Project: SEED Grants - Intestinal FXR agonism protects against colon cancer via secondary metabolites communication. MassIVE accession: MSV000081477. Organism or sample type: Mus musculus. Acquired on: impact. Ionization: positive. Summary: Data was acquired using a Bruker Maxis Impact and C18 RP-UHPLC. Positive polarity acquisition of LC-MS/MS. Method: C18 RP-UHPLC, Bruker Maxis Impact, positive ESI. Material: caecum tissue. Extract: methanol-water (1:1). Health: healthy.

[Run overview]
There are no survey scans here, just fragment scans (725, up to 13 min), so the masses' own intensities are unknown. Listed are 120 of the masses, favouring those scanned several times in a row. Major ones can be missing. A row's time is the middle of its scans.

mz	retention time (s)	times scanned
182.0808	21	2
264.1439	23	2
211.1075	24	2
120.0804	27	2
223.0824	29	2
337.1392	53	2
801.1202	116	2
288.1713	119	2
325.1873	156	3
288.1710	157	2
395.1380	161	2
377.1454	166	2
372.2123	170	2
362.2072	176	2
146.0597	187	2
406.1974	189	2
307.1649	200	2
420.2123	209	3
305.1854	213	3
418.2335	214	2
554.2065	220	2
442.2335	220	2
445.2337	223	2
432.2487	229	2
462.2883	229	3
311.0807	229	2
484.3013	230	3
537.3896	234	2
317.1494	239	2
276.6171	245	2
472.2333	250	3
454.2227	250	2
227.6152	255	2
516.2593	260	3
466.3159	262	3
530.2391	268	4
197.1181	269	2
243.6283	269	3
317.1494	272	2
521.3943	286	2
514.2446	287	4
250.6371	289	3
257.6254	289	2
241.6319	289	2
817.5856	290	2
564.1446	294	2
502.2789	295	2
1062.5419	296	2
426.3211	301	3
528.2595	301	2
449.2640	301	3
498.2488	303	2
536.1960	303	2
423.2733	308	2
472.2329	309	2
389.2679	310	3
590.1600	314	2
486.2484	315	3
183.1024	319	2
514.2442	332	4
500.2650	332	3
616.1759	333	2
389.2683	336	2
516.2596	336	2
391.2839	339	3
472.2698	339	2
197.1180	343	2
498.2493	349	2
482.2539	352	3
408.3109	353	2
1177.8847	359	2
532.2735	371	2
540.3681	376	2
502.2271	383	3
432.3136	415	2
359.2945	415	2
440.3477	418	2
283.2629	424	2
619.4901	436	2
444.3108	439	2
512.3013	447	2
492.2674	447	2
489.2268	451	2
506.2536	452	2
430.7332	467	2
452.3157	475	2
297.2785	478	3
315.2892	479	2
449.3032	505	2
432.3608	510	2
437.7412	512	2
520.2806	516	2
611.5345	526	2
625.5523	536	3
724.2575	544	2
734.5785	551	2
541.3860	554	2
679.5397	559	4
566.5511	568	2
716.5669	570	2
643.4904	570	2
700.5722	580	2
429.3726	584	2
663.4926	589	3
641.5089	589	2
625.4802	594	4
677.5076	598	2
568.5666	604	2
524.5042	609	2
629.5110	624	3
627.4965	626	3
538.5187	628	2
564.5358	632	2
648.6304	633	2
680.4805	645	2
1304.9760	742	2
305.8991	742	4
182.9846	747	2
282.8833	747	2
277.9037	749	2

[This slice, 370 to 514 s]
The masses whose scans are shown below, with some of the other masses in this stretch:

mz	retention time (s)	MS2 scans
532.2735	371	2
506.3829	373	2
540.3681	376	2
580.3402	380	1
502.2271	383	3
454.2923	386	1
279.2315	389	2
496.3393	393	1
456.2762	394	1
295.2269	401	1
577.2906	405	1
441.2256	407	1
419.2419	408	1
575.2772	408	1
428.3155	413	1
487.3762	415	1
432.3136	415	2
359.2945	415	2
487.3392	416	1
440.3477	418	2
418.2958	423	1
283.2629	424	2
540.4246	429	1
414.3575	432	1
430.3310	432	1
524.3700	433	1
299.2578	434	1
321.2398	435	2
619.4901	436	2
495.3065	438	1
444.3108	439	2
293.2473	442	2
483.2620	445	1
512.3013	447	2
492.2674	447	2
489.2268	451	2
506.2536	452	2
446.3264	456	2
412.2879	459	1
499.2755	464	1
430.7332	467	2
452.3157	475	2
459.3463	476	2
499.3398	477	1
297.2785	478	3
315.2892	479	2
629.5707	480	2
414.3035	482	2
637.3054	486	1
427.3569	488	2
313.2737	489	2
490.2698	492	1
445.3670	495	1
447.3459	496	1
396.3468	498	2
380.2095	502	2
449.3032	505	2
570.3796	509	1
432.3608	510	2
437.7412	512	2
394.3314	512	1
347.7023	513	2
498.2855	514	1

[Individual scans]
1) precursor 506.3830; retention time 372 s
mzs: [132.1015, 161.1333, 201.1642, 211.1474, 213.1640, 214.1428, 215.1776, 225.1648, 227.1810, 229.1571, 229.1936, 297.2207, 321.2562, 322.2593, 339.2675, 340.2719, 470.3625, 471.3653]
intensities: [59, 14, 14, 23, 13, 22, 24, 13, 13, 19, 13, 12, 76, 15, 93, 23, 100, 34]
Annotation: Likely leucinodeoxycholic acid, CC(C)CC(NC(=O)CCC(C)C1CCC2C3CCC4CC(O)CCC4(C)C3CC(O)C12C)C(=O)O or a close isomer (C30H51NO5, [M+H]+).

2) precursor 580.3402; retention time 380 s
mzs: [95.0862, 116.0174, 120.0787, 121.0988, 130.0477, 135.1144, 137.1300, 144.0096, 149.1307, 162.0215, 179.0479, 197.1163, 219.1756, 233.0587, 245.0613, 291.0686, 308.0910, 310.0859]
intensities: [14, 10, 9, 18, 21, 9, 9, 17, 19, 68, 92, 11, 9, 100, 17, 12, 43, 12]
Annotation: Tentatively CC(C)=CCCC(C)=CCCC(C)=CCCC(C)=CCSCC(NC(=O)CCC(N)C(=O)O)C(=O)NCC(=O)O or a related isomer (C30H49N3O6S, [M+H]+). Estimated probability 0.59. Likely class: Carboxylic acids and derivatives.
Annotated peaks: 95.0862 C7H11+; 162.0215 C5H8NO3S+; 197.1163 C11H17O3+; 245.0613 C12H11N3OS+•; 291.0686 C15H15O4S+

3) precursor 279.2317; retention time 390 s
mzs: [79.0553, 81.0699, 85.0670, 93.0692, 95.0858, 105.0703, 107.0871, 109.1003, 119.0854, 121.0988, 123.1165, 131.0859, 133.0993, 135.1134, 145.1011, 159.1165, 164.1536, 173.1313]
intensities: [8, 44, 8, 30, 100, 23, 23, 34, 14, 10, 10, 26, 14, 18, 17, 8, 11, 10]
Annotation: Likely the lipid FA 18:3 (C18H30O2, [M+H]+). Estimated probability 0.79.
Annotated peaks: 81.0699 C6H9+; 93.0692 C7H9+; 95.0858 C7H11+; 105.0703 C8H9+; 109.1003 C8H13+; 119.0854 C9H11+; 123.1165 C9H15+; 131.0859 C10H11+; 145.1011 C11H13+

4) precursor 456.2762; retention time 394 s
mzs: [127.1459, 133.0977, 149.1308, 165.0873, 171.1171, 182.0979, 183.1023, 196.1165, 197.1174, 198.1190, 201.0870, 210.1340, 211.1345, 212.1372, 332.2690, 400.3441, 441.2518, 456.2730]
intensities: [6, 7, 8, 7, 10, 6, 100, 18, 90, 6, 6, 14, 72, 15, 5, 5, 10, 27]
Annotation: Formula: undetermined. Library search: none.

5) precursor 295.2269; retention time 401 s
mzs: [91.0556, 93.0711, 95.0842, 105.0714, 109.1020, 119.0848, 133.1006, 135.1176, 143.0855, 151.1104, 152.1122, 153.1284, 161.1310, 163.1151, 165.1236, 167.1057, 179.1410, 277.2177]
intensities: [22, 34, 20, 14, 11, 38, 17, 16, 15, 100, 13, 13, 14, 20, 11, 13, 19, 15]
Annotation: Composition C18H31O3+; not identified further.

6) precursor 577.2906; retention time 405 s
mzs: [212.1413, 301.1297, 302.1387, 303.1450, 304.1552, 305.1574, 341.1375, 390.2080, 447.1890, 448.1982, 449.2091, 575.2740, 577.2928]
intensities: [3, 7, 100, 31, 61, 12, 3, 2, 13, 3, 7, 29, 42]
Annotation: Ranked ion formulas (unconfirmed): C33H41N2O7+ 0.19. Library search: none.

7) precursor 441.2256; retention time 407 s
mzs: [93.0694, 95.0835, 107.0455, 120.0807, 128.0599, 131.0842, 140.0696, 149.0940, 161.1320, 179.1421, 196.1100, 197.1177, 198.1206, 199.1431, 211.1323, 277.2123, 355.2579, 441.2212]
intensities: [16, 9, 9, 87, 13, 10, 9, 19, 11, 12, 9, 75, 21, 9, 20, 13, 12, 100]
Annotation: By mass alone: 161.1320 C12H17+, 120.0807 C8H10N+, 93.0694 C7H9+. Formula: undetermined. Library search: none.

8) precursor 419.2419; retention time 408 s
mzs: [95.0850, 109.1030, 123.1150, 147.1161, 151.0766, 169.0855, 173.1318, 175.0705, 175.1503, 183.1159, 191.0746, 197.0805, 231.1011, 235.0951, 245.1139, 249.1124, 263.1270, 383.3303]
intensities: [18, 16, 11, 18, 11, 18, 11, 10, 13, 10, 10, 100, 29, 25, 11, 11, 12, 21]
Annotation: Ion formula probably C24H35O6+. Estimated probability 0.86.
Annotated peaks: 95.0850 C7H11+; 147.1161 C11H15+; 169.0855 C9H13O3+; 173.1318 C13H17+; 183.1159 C14H15+; 197.0805 C10H13O4+; 231.1011 C14H15O3+; 235.0951 C13H15O4+; 249.1124 C14H17O4+; 263.1270 C15H19O4+

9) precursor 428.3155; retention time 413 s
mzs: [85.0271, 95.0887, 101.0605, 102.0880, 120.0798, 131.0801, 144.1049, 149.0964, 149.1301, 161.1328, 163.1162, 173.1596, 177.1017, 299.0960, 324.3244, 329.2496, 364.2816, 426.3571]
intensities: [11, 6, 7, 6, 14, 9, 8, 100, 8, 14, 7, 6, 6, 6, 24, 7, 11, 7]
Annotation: Ion formula probably C27H42NO3+. Estimated probability 0.86.
Annotated peaks: 120.0798 C8H10N+; 149.0964 C10H13O+; 161.1328 C12H17+

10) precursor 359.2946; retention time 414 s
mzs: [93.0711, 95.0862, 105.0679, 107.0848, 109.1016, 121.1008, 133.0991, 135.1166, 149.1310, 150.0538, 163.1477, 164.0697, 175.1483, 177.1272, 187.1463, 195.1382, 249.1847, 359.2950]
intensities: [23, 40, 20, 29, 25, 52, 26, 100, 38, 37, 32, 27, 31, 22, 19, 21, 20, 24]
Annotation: Composition C24H39O2+; not identified further. A better scan would help confirm this. Estimated probability 0.97.
Annotated peaks: 95.0862 C7H11+; 107.0848 C8H11+; 109.1016 C8H13+; 121.1008 C9H13+; 135.1166 C10H15+; 163.1477 C12H19+; 175.1483 C13H19+; 177.1272 C12H17O+; 195.1382 C12H19O2+; 249.1847 C16H25O2+; 359.2950 C24H39O2+ (precursor)

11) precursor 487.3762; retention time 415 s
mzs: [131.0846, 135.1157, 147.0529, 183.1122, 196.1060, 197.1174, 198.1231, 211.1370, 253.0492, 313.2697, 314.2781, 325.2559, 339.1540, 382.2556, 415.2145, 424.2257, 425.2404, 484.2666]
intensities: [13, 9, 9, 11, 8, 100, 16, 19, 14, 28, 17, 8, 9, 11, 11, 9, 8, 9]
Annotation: By mass alone: 131.0846 C10H11+. Formula: undetermined. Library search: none.

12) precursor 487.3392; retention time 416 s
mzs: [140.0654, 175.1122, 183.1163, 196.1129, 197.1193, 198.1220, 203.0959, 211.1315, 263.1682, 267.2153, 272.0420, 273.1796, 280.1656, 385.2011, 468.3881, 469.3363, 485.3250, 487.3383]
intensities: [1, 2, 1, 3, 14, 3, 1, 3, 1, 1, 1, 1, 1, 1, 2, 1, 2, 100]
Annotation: Ion formula probably C30H47O5+. A better scan would help confirm this.

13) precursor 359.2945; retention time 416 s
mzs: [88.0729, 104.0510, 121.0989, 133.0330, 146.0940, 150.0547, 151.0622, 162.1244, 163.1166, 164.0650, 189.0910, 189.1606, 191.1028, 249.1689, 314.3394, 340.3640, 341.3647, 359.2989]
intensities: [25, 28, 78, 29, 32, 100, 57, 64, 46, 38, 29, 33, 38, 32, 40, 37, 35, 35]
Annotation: Composition C24H39O2+; not identified further. A better scan would help confirm this.

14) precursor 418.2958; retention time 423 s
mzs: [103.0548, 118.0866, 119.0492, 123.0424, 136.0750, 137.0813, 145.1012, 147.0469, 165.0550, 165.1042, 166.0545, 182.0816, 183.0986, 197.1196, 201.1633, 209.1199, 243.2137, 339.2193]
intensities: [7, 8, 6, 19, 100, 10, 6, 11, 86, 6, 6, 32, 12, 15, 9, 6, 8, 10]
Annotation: Tentatively the lipid FA 16:1 amide of tyrosine (C25H39NO4, [M+H]+). Estimated probability 0.69.
Annotated peaks: 103.0548 C8H7+; 118.0866 C5H12NO2+; 119.0492 C8H7O+; 136.0750 C8H10NO+; 145.1012 C11H13+; 165.0550 C9H9O3+; 182.0816 C9H12NO3+; 197.1196 C14H15N+•; 201.1633 C15H21+; 339.2193 C22H29NO2+•

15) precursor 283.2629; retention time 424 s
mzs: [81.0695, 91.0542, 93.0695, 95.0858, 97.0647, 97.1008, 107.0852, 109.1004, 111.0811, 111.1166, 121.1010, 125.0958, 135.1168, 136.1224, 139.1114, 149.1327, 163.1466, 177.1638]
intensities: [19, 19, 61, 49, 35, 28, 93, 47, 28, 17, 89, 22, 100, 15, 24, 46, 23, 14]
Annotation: C18H35O2+; most likely C18H34O2 as [M+H]+. No structure assigned. Estimated probability 0.87. Likely class: Fatty Acyls.
Annotated peaks: 81.0695 C6H9+; 91.0542 C7H7+; 93.0695 C7H9+; 95.0858 C7H11+; 97.0647 C6H9O+; 97.1008 C7H13+; 107.0852 C8H11+; 109.1004 C8H13+; 111.0811 C7H11O+; 111.1166 C8H15+; 121.1010 C9H13+; 125.0958 C8H13O+; 135.1168 C10H15+; 139.1114 C9H15O+; 149.1327 C11H17+

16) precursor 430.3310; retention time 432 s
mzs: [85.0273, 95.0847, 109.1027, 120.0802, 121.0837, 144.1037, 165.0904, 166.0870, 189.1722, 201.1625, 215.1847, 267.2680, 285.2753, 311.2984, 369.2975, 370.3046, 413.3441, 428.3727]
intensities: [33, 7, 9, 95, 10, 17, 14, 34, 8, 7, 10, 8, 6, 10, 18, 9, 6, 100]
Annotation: Composition C27H44NO3+; not identified further.

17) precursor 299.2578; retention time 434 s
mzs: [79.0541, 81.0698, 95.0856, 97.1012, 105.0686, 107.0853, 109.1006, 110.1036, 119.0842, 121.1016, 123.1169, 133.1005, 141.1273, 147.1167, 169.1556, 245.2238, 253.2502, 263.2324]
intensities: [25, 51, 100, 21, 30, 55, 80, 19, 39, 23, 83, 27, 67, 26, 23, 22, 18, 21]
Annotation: Tentatively 10-Oxooctadecanoic acid, CCCCCCCCC(=O)CCCCCCCCC(=O)O (C18H34O3, [M+H]+). Estimated probability 0.63.
Annotated peaks: 79.0541 C6H7+; 81.0698 C6H9+; 95.0856 C7H11+; 97.1012 C7H13+; 105.0686 C8H9+; 107.0853 C8H11+; 109.1006 C8H13+; 121.1016 C9H13+; 123.1169 C9H15+; 133.1005 C10H13+; 141.1273 C9H17O+; 147.1167 C11H15+
Possible structures for C18H34O3 [M+H]+ (probability): 10-Oxooctadecanoic acid, CCCCCCCCC(=O)CCCCCCCCC(=O)O: 0.63; not listed: 0.37

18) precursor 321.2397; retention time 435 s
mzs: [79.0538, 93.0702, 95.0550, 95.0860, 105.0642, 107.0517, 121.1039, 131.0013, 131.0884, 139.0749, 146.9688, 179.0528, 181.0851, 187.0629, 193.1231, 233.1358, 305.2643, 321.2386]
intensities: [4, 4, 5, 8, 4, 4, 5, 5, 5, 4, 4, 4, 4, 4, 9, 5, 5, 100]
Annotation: Appears at about the same time as scan 17, and together they fit one molecule, C18H34O3, as [M+H]+ there and [M+Na]+ here. The ion is then C18H34NaO3+.

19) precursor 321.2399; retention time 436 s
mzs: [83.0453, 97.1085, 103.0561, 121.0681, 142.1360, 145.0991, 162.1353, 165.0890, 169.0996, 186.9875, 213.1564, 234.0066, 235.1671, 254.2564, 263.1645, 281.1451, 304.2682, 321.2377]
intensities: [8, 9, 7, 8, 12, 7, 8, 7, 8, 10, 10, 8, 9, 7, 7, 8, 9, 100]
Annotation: Elutes with scan 17, and together they fit one molecule, C18H34O3, as [M+H]+ there and [M+Na]+ here. That would make the ion C18H34NaO3+.

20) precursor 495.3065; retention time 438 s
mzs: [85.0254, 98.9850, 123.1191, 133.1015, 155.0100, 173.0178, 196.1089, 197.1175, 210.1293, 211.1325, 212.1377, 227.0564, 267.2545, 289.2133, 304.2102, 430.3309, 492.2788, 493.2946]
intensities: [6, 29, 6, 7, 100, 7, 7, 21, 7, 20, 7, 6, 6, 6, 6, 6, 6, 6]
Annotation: Ion formula probably C24H48O8P+. A better scan would help confirm this. Estimated probability 0.78.
Annotated peaks: 133.1015 C10H13+; 155.0100 C3H8O5P+; 197.1175 C11H17O3+; 211.1325 C12H19O3+

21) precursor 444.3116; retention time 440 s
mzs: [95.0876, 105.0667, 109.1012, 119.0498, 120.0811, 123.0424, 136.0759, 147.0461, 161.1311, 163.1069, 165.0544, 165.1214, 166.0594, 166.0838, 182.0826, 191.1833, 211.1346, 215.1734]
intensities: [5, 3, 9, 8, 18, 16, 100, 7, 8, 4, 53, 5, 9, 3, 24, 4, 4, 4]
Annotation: C27H42NO4+; most likely C27H41NO4 as [M+H]+. No structure assigned. A better scan would help confirm this. Estimated probability 0.73.
Annotated peaks: 109.1012 C8H13+; 119.0498 C8H7O+; 120.0811 C8H10N+; 136.0759 C8H10NO+; 161.1311 C12H17+; 165.0544 C9H9O3+

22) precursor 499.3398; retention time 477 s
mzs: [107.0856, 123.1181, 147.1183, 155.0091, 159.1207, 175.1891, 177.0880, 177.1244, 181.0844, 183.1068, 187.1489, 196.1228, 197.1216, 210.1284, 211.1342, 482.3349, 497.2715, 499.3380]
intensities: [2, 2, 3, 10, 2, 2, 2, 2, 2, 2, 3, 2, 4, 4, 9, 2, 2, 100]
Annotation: Ion formula probably C24H52O8P+. A better scan would help confirm this.

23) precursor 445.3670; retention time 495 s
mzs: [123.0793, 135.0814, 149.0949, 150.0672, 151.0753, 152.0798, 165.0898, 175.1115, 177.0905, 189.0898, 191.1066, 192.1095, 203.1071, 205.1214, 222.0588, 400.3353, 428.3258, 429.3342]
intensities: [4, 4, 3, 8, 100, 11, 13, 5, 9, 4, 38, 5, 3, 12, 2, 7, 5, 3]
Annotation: C29H49O3+; most likely C29H48O3 as [M+H]+. No structure assigned. Estimated probability 0.75.
Annotated peaks: 123.0793 C8H11O+; 151.0753 C9H11O2+; 165.0898 C10H13O2+; 175.1115 C12H15O+; 177.0905 C11H13O2+; 191.1066 C12H15O2+; 205.1214 C13H17O2+

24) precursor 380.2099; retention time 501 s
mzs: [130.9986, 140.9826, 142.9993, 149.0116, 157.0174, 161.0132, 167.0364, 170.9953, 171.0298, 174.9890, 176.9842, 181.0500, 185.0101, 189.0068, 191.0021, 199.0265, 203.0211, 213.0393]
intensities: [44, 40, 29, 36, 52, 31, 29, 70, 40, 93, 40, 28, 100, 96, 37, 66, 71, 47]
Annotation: Reads as metal adduct ion. Estimated probability 0.60.

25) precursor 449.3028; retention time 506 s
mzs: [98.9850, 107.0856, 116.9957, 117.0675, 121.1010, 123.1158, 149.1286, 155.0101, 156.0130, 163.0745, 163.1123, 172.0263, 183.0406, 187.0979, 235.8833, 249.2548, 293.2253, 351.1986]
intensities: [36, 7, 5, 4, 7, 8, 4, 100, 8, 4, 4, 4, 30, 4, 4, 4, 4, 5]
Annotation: By mass alone: 121.1010 C9H13+, 107.0856 C8H11+. Formula: undetermined. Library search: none.

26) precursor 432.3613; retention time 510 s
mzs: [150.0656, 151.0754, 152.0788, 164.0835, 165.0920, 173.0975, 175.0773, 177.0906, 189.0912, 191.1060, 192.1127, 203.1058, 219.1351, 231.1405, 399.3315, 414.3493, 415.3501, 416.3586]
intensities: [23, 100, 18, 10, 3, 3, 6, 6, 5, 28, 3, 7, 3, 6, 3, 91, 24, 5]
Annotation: Losses from the precursor: H2O to 414.3493. By mass alone: 151.0754 C9H11O2+. Formula: undetermined. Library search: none.

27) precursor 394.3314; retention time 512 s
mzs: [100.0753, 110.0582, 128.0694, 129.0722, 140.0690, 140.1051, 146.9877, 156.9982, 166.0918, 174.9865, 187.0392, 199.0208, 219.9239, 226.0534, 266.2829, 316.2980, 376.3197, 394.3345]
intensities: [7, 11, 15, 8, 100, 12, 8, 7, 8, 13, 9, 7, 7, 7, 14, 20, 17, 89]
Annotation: Losses from the precursor: H2O to 376.3197. By mass alone: 100.0753 C5H10NO+. Formula: undetermined. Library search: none.

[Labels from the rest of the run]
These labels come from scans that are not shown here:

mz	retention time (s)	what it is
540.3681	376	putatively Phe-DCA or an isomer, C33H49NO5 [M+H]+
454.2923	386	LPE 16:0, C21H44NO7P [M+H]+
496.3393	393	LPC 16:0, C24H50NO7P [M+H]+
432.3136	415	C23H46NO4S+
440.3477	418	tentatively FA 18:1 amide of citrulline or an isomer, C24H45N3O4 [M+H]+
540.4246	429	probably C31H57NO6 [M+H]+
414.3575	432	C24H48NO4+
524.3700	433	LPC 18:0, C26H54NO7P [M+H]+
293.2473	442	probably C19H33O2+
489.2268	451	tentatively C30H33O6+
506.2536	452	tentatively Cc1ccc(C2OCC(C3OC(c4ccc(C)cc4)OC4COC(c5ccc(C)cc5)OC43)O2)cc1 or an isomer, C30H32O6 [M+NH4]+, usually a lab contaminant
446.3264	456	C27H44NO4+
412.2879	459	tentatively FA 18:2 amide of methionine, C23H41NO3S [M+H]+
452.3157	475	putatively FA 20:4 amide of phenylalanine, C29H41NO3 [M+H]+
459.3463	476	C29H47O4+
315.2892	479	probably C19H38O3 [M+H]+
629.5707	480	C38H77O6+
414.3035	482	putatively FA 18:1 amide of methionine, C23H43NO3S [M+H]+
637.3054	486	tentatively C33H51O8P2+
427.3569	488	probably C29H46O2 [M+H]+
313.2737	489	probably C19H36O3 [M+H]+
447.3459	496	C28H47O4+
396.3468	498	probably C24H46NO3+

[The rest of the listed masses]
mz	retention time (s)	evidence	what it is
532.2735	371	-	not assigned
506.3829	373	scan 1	likely leucinodeoxycholic acid or an isomer, C30H51NO5 [M+H]+
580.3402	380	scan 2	tentatively CC(C)=CCCC(C)=CCCC(C)=CCCC(C)=CCSCC(NC(=O)CCC(N)C(=O)O)C(=O)NCC(=O)O or an isomer, C30H49N3O6S [M+H]+
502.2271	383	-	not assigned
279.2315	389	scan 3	likely FA 18:3, C18H30O2 [M+H]+
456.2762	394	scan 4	not assigned
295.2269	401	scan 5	probably C18H31O3+
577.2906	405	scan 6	not assigned
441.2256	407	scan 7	not assigned
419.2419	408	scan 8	tentatively C24H35O6+
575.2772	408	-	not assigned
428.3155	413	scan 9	tentatively C27H42NO3+
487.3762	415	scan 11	not assigned
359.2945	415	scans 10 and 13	probably C24H39O2+
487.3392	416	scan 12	tentatively C30H47O5+
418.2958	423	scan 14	tentatively FA 16:1 amide of tyrosine, C25H39NO4 [M+H]+
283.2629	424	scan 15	probably C18H34O2 [M+H]+
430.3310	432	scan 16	probably C27H44NO3+
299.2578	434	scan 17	tentatively 10-Oxooctadecanoic acid, C18H34O3 [M+H]+
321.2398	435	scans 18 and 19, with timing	probably [M+Na]+ of the molecule that gives 299.2578 (tentatively 10-Oxooctadecanoic acid)
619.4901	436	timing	probably [2M+Na]+ of the molecule that gives 299.2578 (tentatively 10-Oxooctadecanoic acid)
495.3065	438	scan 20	tentatively C24H48O8P+
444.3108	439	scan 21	probably C27H41NO4 [M+H]+
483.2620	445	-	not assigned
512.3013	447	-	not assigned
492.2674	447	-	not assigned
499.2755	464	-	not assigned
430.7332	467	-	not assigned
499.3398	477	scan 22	tentatively C24H52O8P+
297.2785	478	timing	probably [M+H-H2O]+ of the molecule that gives 315.2892 (C19H38O3)
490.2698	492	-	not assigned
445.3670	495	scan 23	probably C29H48O3 [M+H]+
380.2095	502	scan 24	probably a metal adduct ion
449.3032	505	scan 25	not assigned
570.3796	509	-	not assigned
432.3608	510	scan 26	not assigned
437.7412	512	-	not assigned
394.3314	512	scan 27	not assigned
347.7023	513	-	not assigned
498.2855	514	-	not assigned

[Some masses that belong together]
- At 434 s, 3 masses probably come from one molecule, tentatively 10-Oxooctadecanoic acid (C18H34O3): 299.2578 [M+H]+, 321.2398 [M+Na]+ and 619.4901 [2M+Na]+.
- At 479 s, 2 masses probably come from one molecule, C19H38O3: 315.2892 [M+H]+ and 297.2785 [M+H-H2O]+.